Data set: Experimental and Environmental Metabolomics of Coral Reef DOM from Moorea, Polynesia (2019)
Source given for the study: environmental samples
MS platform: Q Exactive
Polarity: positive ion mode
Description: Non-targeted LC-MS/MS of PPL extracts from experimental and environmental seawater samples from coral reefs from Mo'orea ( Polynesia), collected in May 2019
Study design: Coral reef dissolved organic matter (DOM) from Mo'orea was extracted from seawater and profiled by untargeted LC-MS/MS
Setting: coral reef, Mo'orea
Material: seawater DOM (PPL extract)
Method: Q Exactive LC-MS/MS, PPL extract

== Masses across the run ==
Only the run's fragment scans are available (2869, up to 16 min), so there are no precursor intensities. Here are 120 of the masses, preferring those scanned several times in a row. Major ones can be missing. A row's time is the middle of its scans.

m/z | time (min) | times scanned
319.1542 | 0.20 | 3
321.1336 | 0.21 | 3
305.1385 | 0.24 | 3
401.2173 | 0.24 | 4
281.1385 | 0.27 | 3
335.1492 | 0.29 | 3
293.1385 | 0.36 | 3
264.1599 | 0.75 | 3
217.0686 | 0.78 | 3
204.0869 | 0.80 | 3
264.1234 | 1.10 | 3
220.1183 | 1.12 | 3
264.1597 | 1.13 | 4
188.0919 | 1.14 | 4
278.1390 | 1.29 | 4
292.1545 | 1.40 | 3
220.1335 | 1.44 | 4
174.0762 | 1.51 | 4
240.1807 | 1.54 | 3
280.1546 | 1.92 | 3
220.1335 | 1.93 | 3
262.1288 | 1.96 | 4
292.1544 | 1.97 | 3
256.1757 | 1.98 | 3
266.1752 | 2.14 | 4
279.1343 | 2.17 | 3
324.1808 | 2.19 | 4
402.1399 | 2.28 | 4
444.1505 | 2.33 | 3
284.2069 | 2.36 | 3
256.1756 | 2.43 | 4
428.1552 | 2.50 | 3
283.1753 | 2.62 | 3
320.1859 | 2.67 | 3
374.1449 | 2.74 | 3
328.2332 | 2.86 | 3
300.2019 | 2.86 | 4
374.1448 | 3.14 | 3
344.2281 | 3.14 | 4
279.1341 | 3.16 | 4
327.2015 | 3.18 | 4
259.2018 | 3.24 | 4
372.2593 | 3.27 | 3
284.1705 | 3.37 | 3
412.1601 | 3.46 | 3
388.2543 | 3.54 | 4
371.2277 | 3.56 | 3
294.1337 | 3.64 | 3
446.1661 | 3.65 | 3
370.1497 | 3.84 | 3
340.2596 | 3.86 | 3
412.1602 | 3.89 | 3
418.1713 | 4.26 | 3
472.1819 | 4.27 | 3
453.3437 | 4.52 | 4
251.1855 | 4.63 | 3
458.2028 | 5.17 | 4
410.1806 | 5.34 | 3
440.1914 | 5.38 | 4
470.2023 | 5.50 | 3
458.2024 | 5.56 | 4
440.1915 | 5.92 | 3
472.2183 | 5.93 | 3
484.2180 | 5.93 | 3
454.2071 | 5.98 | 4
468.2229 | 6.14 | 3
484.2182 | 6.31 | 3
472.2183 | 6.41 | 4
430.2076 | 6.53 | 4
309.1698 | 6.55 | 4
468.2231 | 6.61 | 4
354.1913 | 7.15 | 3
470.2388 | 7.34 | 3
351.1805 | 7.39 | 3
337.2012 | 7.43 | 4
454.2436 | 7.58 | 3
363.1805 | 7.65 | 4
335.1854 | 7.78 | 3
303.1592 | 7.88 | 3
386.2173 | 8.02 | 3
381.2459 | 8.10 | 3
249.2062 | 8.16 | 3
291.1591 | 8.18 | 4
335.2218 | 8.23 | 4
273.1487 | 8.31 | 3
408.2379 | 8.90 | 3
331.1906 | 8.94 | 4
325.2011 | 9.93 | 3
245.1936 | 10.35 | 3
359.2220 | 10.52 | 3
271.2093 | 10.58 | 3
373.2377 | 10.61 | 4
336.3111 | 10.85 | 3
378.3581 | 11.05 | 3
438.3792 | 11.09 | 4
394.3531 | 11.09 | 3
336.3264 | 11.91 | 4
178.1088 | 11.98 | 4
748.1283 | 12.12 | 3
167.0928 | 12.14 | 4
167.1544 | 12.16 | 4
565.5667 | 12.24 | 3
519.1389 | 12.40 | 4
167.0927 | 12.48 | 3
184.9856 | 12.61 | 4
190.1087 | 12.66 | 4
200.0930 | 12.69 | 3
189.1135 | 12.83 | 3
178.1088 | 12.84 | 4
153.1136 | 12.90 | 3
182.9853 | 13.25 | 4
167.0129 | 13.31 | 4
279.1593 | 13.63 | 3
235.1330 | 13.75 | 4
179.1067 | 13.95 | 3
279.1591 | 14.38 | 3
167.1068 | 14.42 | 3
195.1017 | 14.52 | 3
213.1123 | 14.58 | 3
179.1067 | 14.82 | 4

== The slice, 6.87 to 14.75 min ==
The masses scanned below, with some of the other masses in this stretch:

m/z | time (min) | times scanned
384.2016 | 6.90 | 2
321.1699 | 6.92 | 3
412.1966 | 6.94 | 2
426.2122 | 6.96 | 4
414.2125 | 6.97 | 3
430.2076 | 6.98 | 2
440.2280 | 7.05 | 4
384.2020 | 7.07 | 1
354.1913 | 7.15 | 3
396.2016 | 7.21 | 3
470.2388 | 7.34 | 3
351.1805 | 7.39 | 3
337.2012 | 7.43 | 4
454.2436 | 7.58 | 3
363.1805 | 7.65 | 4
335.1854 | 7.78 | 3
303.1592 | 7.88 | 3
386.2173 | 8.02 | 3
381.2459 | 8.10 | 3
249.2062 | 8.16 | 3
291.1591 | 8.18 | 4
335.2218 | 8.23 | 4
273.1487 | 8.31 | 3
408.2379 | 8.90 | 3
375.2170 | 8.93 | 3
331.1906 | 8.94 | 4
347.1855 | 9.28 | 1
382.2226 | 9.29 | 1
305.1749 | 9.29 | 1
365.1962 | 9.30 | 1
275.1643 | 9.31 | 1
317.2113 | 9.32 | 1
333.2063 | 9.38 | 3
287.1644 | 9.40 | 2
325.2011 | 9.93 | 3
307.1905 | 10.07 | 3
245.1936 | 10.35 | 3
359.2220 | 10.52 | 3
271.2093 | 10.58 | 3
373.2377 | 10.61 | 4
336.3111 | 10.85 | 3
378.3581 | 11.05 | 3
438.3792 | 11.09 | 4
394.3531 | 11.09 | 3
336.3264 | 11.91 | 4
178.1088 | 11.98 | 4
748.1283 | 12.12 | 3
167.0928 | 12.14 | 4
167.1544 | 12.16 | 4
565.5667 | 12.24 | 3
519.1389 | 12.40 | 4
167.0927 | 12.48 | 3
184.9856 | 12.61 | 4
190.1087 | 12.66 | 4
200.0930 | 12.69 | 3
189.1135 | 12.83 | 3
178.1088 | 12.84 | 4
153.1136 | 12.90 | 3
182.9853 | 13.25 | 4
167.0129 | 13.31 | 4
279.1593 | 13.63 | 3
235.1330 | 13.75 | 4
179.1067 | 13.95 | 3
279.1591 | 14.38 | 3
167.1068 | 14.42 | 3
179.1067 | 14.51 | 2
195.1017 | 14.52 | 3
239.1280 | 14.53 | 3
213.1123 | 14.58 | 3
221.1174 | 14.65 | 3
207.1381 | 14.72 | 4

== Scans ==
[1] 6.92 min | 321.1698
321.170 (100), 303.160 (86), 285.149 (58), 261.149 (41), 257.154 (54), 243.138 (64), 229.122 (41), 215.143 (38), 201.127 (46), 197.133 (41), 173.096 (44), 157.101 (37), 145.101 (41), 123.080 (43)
Ion formula C18H25O5+; adduct and structure open.
Peaks:
- 321.170 C18H25O5+ (precursor)
- 303.160 C18H23O4+ loss of H2O
- 285.149 C18H21O3+ loss of 2 H2O
- 261.149 C16H21O3+ loss of C2H4O2
- 257.154 C17H21O2+ loss of CH2O2 + H2O
- 243.138 C16H19O2+ loss of C2H6O3
- 229.122 C15H17O2+ loss of C3H8O3
- 215.143 C15H19O+
- 201.127 C14H17O+
- 197.133 C15H17+
- 173.096 C12H13O+
- 157.101 C12H13+
- 123.080 C8H11O+

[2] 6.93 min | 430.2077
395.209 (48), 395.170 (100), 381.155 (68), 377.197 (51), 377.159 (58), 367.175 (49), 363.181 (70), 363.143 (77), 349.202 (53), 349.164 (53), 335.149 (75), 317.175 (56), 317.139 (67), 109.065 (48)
C20H32NO9+; most likely C20H28O9 as [M+NH4]+. No structure assigned.
Peaks:
- 395.170 C20H27O8+ loss of H2O + NH3
- 381.155 C19H25O8+
- 377.159 C20H25O7+ loss of 2 H2O + NH3
- 367.175 C19H27O7+ loss of CH5NO2
- 363.143 C19H23O7+
- 349.164 C19H25O6+
- 335.149 C18H23O6+
- 317.175 C19H25O4+
- 317.139 C18H21O5+
- 109.065 C7H9O+

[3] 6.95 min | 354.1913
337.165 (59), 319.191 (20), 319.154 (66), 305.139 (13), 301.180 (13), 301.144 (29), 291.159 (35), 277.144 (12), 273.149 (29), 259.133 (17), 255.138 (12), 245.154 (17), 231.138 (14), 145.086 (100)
C18H28NO6+; most likely C18H24O6 as [M+NH4]+. No structure assigned.
Peaks:
- 337.165 C18H25O6+ loss of NH3
- 319.154 C18H23O5+ loss of H2O + NH3
- 305.139 C17H21O5+
- 301.144 C18H21O4+ loss of 2 H2O + NH3
- 291.159 C17H23O4+ loss of CH5NO2
- 277.144 C16H21O4+ loss of C2H7NO2
- 273.149 C17H21O3+
- 259.133 C16H19O3+
- 255.138 C17H19O2+
- 245.154 C16H21O2+
- 231.138 C15H19O2+

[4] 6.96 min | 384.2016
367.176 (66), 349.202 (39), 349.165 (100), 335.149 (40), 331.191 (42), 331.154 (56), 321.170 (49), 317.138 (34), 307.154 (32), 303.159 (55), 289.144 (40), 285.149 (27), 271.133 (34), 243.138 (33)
C19H30NO7+; most likely C19H26O7 as [M+NH4]+. No structure assigned.
Peaks:
- 367.176 C19H27O7+ loss of NH3
- 349.165 C19H25O6+ loss of H2O + NH3
- 335.149 C18H23O6+
- 331.154 C19H23O5+ loss of 2 H2O + NH3
- 321.170 C18H25O5+ loss of CH5NO2
- 317.138 C18H21O5+
- 307.154 C17H23O5+ loss of C2H7NO2
- 303.159 C18H23O4+
- 289.144 C17H21O4+
- 285.149 C18H21O3+
- 271.133 C17H19O3+
- 243.138 C16H19O2+

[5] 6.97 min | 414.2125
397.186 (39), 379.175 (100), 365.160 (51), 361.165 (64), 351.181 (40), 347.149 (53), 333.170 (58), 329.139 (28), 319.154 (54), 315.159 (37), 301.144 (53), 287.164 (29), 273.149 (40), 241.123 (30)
C20H32NO8+; most likely C20H28O8 as [M+NH4]+. No structure assigned.
Peaks:
- 397.186 C20H29O8+ loss of NH3
- 379.175 C20H27O7+ loss of H2O + NH3
- 365.160 C19H25O7+
- 361.165 C20H25O6+ loss of 2 H2O + NH3
- 351.181 C19H27O6+ loss of CH5NO2
- 347.149 C19H23O6+
- 333.170 C19H25O5+
- 329.139 C19H21O5+
- 319.154 C18H23O5+
- 315.159 C19H23O4+
- 301.144 C18H21O4+
- 287.164 C18H23O3+
- 273.149 C17H21O3+

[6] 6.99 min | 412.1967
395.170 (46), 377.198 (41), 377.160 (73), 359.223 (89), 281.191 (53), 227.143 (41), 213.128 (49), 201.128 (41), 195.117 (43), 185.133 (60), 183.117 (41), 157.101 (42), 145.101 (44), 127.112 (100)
C20H30NO8+; most likely C20H26O8 as [M+NH4]+. No structure assigned.
Peaks:
- 395.170 C20H27O8+ loss of NH3
- 377.160 C20H25O7+ loss of H2O + NH3
- 227.143 C16H19O+
- 213.128 C15H17O+
- 201.128 C14H17O+
- 195.117 C15H15+
- 185.133 C14H17+
- 183.117 C14H15+
- 157.101 C12H13+
- 127.112 C8H15O+

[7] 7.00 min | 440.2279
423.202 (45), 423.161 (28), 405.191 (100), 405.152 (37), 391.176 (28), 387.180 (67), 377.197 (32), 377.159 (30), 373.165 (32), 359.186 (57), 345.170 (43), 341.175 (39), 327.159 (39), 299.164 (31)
C22H34NO8+; most likely C22H30O8 as [M+NH4]+. No structure assigned.
Peaks:
- 423.202 C22H31O8+ loss of NH3
- 405.191 C22H29O7+ loss of H2O + NH3
- 391.176 C21H27O7+
- 387.180 C22H27O6+ loss of 2 H2O + NH3
- 377.197 C21H29O6+ loss of CH5NO2
- 377.159 C20H25O7+
- 373.165 C21H25O6+
- 359.186 C21H27O5+
- 345.170 C20H25O5+
- 341.175 C21H25O4+
- 327.159 C20H23O4+
- 299.164 C19H23O3+

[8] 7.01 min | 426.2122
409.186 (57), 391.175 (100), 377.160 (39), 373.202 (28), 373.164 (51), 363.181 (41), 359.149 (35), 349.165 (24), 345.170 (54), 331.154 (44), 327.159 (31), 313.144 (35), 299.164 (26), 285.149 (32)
C21H32NO8+; most likely C21H28O8 as [M+NH4]+. No structure assigned.
Peaks:
- 409.186 C21H29O8+ loss of NH3
- 391.175 C21H27O7+ loss of H2O + NH3
- 377.160 C20H25O7+
- 373.164 C21H25O6+ loss of 2 H2O + NH3
- 363.181 C20H27O6+ loss of CH5NO2
- 359.149 C20H23O6+
- 349.165 C19H25O6+ loss of C2H7NO2
- 345.170 C20H25O5+
- 331.154 C19H23O5+
- 327.159 C20H23O4+
- 313.144 C19H21O4+
- 299.164 C19H23O3+
- 285.149 C18H21O3+

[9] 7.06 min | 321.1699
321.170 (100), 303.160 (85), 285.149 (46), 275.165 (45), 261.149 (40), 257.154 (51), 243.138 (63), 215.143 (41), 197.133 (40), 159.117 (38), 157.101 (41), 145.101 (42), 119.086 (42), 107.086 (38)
Ion formula C18H25O5+; adduct and structure open.
Peaks:
- 321.170 C18H25O5+ (precursor)
- 303.160 C18H23O4+ loss of H2O
- 285.149 C18H21O3+ loss of 2 H2O
- 275.165 C17H23O3+ loss of CH2O2
- 261.149 C16H21O3+ loss of C2H4O2
- 257.154 C17H21O2+ loss of CH2O2 + H2O
- 243.138 C16H19O2+ loss of C2H6O3
- 215.143 C15H19O+
- 197.133 C15H17+
- 159.117 C12H15+
- 157.101 C12H13+
- 119.086 C9H11+
- 107.086 C8H11+

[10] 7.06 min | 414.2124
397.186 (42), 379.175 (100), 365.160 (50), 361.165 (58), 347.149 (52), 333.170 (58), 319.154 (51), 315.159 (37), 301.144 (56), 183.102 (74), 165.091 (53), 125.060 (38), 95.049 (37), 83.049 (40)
C20H32NO8+; most likely C20H28O8 as [M+NH4]+. No structure assigned.
Peaks:
- 397.186 C20H29O8+ loss of NH3
- 379.175 C20H27O7+ loss of H2O + NH3
- 365.160 C19H25O7+
- 361.165 C20H25O6+ loss of 2 H2O + NH3
- 347.149 C19H23O6+
- 333.170 C19H25O5+
- 319.154 C18H23O5+
- 315.159 C19H23O4+
- 301.144 C18H21O4+
- 183.102 C10H15O3+
- 165.091 C10H13O2+
- 125.060 C7H9O2+
- 95.049 C6H7O+
- 83.049 C5H7O+

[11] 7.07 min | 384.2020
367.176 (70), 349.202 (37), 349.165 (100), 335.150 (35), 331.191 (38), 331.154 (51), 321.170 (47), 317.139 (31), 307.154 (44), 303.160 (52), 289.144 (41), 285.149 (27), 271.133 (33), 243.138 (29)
C19H30NO7+; most likely C19H26O7 as [M+NH4]+. No structure assigned.
Peaks:
- 367.176 C19H27O7+ loss of NH3
- 349.165 C19H25O6+ loss of H2O + NH3
- 335.150 C18H23O6+
- 331.154 C19H23O5+ loss of 2 H2O + NH3
- 321.170 C18H25O5+ loss of CH5NO2
- 317.139 C18H21O5+
- 307.154 C17H23O5+ loss of C2H7NO2
- 303.160 C18H23O4+
- 289.144 C17H21O4+
- 285.149 C18H21O3+
- 271.133 C17H19O3+
- 243.138 C16H19O2+

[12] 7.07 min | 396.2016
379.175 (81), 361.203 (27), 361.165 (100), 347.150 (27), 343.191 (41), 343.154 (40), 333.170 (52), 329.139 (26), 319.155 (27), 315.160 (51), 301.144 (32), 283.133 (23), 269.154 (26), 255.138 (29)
C20H30NO7+; most likely C20H26O7 as [M+NH4]+. No structure assigned.
Peaks:
- 379.175 C20H27O7+ loss of NH3
- 361.165 C20H25O6+ loss of H2O + NH3
- 347.150 C19H23O6+
- 343.154 C20H23O5+ loss of 2 H2O + NH3
- 333.170 C19H25O5+ loss of CH5NO2
- 329.139 C19H21O5+
- 319.155 C18H23O5+ loss of C2H7NO2
- 315.160 C19H23O4+
- 301.144 C18H21O4+
- 283.133 C18H19O3+
- 269.154 C18H21O2+
- 255.138 C17H19O2+

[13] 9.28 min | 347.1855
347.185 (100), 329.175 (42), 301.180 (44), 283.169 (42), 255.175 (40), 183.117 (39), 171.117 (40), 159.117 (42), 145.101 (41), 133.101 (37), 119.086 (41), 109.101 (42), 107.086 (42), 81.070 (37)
Ion formula C20H27O5+; adduct and structure open.
Peaks:
- 347.185 C20H27O5+ (precursor)
- 329.175 C20H25O4+ loss of H2O
- 301.180 C19H25O3+ loss of CH2O2
- 283.169 C19H23O2+ loss of CH2O2 + H2O
- 255.175 C18H23O+ loss of C2H4O4
- 183.117 C14H15+
- 171.117 C13H15+
- 159.117 C12H15+
- 133.101 C10H13+
- 119.086 C9H11+
- 109.101 C8H13+
- 107.086 C8H11+
- 81.070 C6H9+

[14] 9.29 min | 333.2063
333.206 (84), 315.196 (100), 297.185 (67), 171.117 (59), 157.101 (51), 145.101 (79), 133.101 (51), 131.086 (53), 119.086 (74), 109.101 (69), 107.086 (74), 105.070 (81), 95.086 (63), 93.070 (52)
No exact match. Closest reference: 3,8,12,16-tetramethyl-7,18-dioxatricyclo[13.3.0.06,8]octadeca-2,11,15-trien-17-one, CC1=CCCC2(C)OC2CCC(C)=CC2OC(=O)C(C)=C2CC1 ([M+H]+ 317.2111), shifted by +15.9949 (+O). That gives C20H28O4 ([M+H]+). Treat the relationship as a lead only.
Peaks:
- 333.206 C20H29O4+ (precursor)
- 315.196 C20H27O3+ loss of H2O
- 297.185 C20H25O2+ loss of 2 H2O
- 171.117 C13H15+
- 157.101 C12H13+
- 133.101 C10H13+
- 131.086 C10H11+
- 119.086 C9H11+
- 109.101 C8H13+
- 107.086 C8H11+
- 105.070 C8H9+
- 95.086 C7H11+
- 93.070 C7H9+

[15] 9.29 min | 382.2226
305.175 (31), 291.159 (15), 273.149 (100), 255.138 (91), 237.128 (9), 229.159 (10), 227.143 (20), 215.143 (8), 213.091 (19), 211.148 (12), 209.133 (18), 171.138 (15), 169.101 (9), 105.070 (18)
C20H32NO6+; most likely C20H28O6 as [M+NH4]+. No structure assigned.
Peaks:
- 305.175 C18H25O4+ loss of C2H7NO2
- 291.159 C17H23O4+ loss of C3H9NO2
- 273.149 C17H21O3+
- 255.138 C17H19O2+
- 237.128 C17H17O+
- 229.159 C16H21O+
- 215.143 C15H19O+
- 209.133 C16H17+
- 171.138 C10H19O2+
- 169.101 C13H13+
- 105.070 C8H9+

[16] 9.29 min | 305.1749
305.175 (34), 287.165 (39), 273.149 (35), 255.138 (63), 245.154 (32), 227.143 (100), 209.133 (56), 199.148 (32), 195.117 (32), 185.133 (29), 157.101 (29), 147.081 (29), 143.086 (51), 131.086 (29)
Ion formula C18H25O4+; adduct and structure open.
Peaks:
- 305.175 C18H25O4+ (precursor)
- 287.165 C18H23O3+ loss of H2O
- 273.149 C17H21O3+ loss of CH4O
- 255.138 C17H19O2+
- 245.154 C16H21O2+ loss of C2H4O2
- 227.143 C16H19O+ loss of C2H6O3
- 209.133 C16H17+
- 199.148 C15H19+
- 195.117 C15H15+
- 185.133 C14H17+
- 157.101 C12H13+
- 147.081 C10H11O+
- 143.086 C11H11+
- 131.086 C10H11+

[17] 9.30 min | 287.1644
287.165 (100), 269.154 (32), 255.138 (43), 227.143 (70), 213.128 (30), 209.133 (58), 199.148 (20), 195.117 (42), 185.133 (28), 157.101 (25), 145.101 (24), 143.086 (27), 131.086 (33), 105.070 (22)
Ion formula C18H23O3+; adduct and structure open.
Peaks:
- 287.165 C18H23O3+ (precursor)
- 269.154 C18H21O2+ loss of H2O
- 255.138 C17H19O2+ loss of CH4O
- 227.143 C16H19O+ loss of C2H4O2
- 213.128 C15H17O+ loss of C3H6O2
- 209.133 C16H17+ loss of C2H6O3
- 199.148 C15H19+ loss of C3H4O3
- 195.117 C15H15+ loss of C3H8O3
- 185.133 C14H17+
- 157.101 C12H13+
- 143.086 C11H11+
- 131.086 C10H11+
- 105.070 C8H9+

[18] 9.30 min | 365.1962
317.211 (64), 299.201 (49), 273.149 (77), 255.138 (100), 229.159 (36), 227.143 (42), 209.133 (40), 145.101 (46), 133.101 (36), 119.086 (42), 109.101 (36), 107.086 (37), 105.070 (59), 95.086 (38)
C20H29O6+; most likely C20H28O6 as [M+H]+. No structure assigned.
Peaks:
- 273.149 C17H21O3+ loss of C3H8O3
- 255.138 C17H19O2+
- 229.159 C16H21O+
- 227.143 C16H19O+
- 133.101 C10H13+
- 119.086 C9H11+
- 109.101 C8H13+
- 107.086 C8H11+
- 105.070 C8H9+
- 95.086 C7H11+

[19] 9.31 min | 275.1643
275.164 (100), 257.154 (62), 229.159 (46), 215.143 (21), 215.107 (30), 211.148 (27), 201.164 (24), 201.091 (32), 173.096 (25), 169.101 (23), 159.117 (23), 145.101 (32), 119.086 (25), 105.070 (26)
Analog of parthenolide (C=C1C(=O)OC2C1CCC(C)=CCCC1(C)OC21); mass difference +26.0157, +C2H2. Formula C17H22O3, [M+H]+. Most simply C2H2 more (two carbons and a double bond), position undetermined. The formula is firmer than the structure.
Peaks:
- 275.164 C17H23O3+ (precursor)
- 257.154 C17H21O2+ loss of H2O
- 229.159 C16H21O+ loss of CH2O2
- 215.143 C15H19O+ loss of C2H4O2
- 215.107 C14H15O2+ loss of C3H8O
- 211.148 C16H19+ loss of CH2O2 + H2O
- 201.164 C15H21+ loss of C2H2O3
- 201.091 C13H13O2+ loss of C4H10O
- 173.096 C12H13O+
- 169.101 C13H13+
- 159.117 C12H15+
- 119.086 C9H11+
- 105.070 C8H9+

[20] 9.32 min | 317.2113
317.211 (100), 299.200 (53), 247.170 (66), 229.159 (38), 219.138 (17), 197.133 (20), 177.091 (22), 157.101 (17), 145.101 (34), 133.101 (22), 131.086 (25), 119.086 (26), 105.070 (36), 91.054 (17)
Ion formula C20H29O3+; adduct and structure open.
Peaks:
- 317.211 C20H29O3+ (precursor)
- 299.200 C20H27O2+ loss of H2O
- 247.170 C16H23O2+ loss of C4H6O
- 229.159 C16H21O+ loss of C4H8O2
- 219.138 C14H19O2+ loss of C6H10O
- 197.133 C15H17+
- 177.091 C11H13O2+
- 157.101 C12H13+
- 133.101 C10H13+
- 131.086 C10H11+
- 119.086 C9H11+
- 105.070 C8H9+
- 91.054 C7H7+

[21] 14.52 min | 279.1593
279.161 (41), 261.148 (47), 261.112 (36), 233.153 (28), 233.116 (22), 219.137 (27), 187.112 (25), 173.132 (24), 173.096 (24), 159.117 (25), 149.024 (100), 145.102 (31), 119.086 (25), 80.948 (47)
C16H23O4+; most likely C16H22O4 as [M+H]+. No structure assigned.
Peaks:
- 279.161 C16H23O4+ (precursor)
- 261.148 C16H21O3+ loss of H2O
- 233.153 C15H21O2+ loss of CH2O2
- 219.137 C14H19O2+ loss of C2H4O2
- 187.112 C13H15O+ loss of C3H8O3
- 173.132 C13H17+
- 173.096 C12H13O+
- 159.117 C12H15+
- 149.024 C8H5O3+
- 119.086 C9H11+
Possible structures for C16H22O4 [M+H]+ (probability):
- 16% Dibutyl phthalate, CCCCOC(=O)c1ccccc1C(=O)OCCCC
- 3% Octyl hydrogen phthalate, CCCCCCCCOC(=O)c1ccccc1C(=O)O
- 81% not listed

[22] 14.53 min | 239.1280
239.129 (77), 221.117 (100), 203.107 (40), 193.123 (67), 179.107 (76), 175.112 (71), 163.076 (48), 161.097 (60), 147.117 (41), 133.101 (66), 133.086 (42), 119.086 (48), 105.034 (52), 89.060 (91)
Level 3: related to the [M+H-H2O]+ ion of artemisinin, CC1CCC2C(C)C(=O)OC3OC4(C)CCC1C32OO4, with -C2H2 (-26.0157 Da). That gives C13H19O4+. Treat the relationship as a lead only.
Peaks:
- 239.129 C13H19O4+ (precursor)
- 221.117 C13H17O3+ loss of H2O
- 203.107 C13H15O2+ loss of 2 H2O
- 193.123 C12H17O2+ loss of CH2O2
- 179.107 C11H15O2+ loss of C2H4O2
- 175.112 C12H15O+ loss of CH2O2 + H2O
- 163.076 C10H11O2+ loss of C3H8O2
- 161.097 C11H13O+ loss of C2H6O3
- 147.117 C11H15+ loss of C2H4O4
- 133.101 C10H13+
- 119.086 C9H11+

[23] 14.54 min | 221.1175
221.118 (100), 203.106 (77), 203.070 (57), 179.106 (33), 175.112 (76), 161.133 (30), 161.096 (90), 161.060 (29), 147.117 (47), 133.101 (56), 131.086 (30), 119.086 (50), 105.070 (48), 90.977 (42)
Ion formula C13H17O3+; adduct and structure open.
Peaks:
- 221.118 C13H17O3+ (precursor)
- 203.106 C13H15O2+ loss of H2O
- 179.106 C11H15O2+ loss of C2H2O
- 175.112 C12H15O+ loss of CH2O2
- 161.096 C11H13O+ loss of C2H4O2
- 161.060 C10H9O2+ loss of C3H8O
- 147.117 C11H15+ loss of C2H2O3
- 133.101 C10H13+ loss of C3H4O3
- 131.086 C10H11+ loss of C3H6O3
- 119.086 C9H11+
- 105.070 C8H9+

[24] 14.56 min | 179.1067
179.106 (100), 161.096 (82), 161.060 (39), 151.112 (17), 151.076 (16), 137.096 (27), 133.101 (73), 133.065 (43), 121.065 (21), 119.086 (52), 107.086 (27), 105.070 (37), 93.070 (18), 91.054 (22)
Ion formula C11H15O2+; adduct and structure open.
Peaks:
- 179.106 C11H15O2+ (precursor)
- 161.096 C11H13O+ loss of H2O
- 151.112 C10H15O+ loss of CO
- 151.076 C9H11O2+ loss of C2H4
- 137.096 C9H13O+ loss of C2H2O
- 133.101 C10H13+ loss of CH2O2
- 133.065 C9H9O+ loss of C2H6O
- 121.065 C8H9O+ loss of C3H6O
- 119.086 C9H11+ loss of C2H4O2
- 107.086 C8H11+ loss of C3H4O2
- 105.070 C8H9+ loss of C3H6O2
- 93.070 C7H9+ loss of C4H6O2
- 91.054 C7H7+ loss of C4H8O2

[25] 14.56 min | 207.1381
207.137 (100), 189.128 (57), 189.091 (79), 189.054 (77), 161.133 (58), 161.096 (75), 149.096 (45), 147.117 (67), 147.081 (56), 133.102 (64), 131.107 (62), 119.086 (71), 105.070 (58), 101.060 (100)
Ion formula C13H19O2+; adduct and structure open.
Peaks:
- 207.137 C13H19O2+ (precursor)
- 189.128 C13H17O+ loss of H2O
- 161.133 C12H17+ loss of CH2O2
- 161.096 C11H13O+ loss of C2H6O
- 149.096 C10H13O+ loss of C3H6O
- 147.117 C11H15+ loss of C2H4O2
- 147.081 C10H11O+ loss of C3H8O
- 133.102 C10H13+ loss of C3H6O2
- 131.107 C7H15O2+ loss of C6H4
- 119.086 C9H11+ loss of C4H8O2
- 105.070 C8H9+
- 101.060 C5H9O2+

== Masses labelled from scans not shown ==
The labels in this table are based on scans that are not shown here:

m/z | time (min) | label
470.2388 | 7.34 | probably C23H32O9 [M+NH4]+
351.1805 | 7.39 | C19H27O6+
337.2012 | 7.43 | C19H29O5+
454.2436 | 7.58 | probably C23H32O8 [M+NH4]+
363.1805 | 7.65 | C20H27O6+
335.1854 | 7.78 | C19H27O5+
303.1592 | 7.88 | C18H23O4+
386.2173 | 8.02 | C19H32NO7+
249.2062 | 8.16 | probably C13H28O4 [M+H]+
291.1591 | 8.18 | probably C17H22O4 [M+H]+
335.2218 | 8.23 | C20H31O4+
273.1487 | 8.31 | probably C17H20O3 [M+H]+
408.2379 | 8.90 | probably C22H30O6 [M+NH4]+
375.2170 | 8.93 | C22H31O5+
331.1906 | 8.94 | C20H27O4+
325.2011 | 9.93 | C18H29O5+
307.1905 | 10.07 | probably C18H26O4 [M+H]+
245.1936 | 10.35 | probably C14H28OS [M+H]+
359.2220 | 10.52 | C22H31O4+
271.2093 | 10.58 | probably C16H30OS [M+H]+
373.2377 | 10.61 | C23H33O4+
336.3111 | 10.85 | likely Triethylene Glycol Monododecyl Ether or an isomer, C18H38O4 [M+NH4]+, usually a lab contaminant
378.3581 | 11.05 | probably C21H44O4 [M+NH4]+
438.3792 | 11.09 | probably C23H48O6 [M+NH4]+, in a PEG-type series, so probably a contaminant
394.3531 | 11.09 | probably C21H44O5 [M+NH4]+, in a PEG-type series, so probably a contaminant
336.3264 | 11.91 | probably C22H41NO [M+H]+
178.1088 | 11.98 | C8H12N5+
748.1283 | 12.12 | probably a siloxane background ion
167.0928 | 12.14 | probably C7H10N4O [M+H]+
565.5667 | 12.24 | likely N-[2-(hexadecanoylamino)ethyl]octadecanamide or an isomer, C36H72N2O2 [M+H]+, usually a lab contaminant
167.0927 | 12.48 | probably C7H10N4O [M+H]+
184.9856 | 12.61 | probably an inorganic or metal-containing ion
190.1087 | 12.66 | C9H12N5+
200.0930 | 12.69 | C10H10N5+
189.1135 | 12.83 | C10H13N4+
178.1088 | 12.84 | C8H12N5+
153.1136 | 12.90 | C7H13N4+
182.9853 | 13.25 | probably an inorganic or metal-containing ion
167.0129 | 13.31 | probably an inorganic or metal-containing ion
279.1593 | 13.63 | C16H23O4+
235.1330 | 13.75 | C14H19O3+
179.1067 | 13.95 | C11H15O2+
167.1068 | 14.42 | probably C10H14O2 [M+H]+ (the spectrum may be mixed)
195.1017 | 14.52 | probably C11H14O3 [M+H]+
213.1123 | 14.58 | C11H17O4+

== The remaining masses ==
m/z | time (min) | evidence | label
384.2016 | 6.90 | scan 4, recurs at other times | probably C19H26O7 [M+NH4]+ (perhaps background, or a peak's tail)
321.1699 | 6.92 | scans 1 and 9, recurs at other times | C18H25O5+ (perhaps background, or a peak's tail)
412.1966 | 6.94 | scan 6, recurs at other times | probably C20H26O8 [M+NH4]+ (perhaps background, or a peak's tail)
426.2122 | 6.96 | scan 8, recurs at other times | probably C21H28O8 [M+NH4]+ (perhaps background, or a peak's tail)
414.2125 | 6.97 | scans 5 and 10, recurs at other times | probably C20H28O8 [M+NH4]+ (perhaps background, or a peak's tail)
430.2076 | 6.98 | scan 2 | probably C20H28O9 [M+NH4]+
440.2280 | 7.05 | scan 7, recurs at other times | probably C22H30O8 [M+NH4]+ (perhaps background, or a peak's tail)
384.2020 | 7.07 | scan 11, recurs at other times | probably C19H26O7 [M+NH4]+ (perhaps background, or a peak's tail)
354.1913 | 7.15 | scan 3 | probably C18H24O6 [M+NH4]+
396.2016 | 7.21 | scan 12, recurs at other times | probably C20H26O7 [M+NH4]+ (perhaps background, or a peak's tail)
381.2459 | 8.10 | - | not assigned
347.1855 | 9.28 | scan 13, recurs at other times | C20H27O5+ (perhaps background, or a peak's tail)
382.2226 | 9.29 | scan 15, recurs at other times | probably C20H28O6 [M+NH4]+ (perhaps background, or a peak's tail)
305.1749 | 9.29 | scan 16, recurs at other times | C18H25O4+ (perhaps background, or a peak's tail)
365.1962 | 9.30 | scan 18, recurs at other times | probably C20H28O6 [M+H]+ (perhaps background, or a peak's tail)
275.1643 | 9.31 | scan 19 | probably C17H22O3 [M+H]+
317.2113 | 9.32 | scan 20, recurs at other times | C20H29O3+ (perhaps background, or a peak's tail)
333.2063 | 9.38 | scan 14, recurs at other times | probably C20H28O4 [M+H]+ (perhaps background, or a peak's tail)
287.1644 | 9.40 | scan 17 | C18H23O3+
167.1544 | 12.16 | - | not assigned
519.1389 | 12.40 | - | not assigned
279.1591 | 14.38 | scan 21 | probably C16H22O4 [M+H]+
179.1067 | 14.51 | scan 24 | C11H15O2+
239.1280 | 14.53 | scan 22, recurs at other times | C13H19O4+ (perhaps background, or a peak's tail)
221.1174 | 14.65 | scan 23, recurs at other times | C13H17O3+ (perhaps background, or a peak's tail)
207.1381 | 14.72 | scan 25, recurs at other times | C13H19O2+ (perhaps background, or a peak's tail)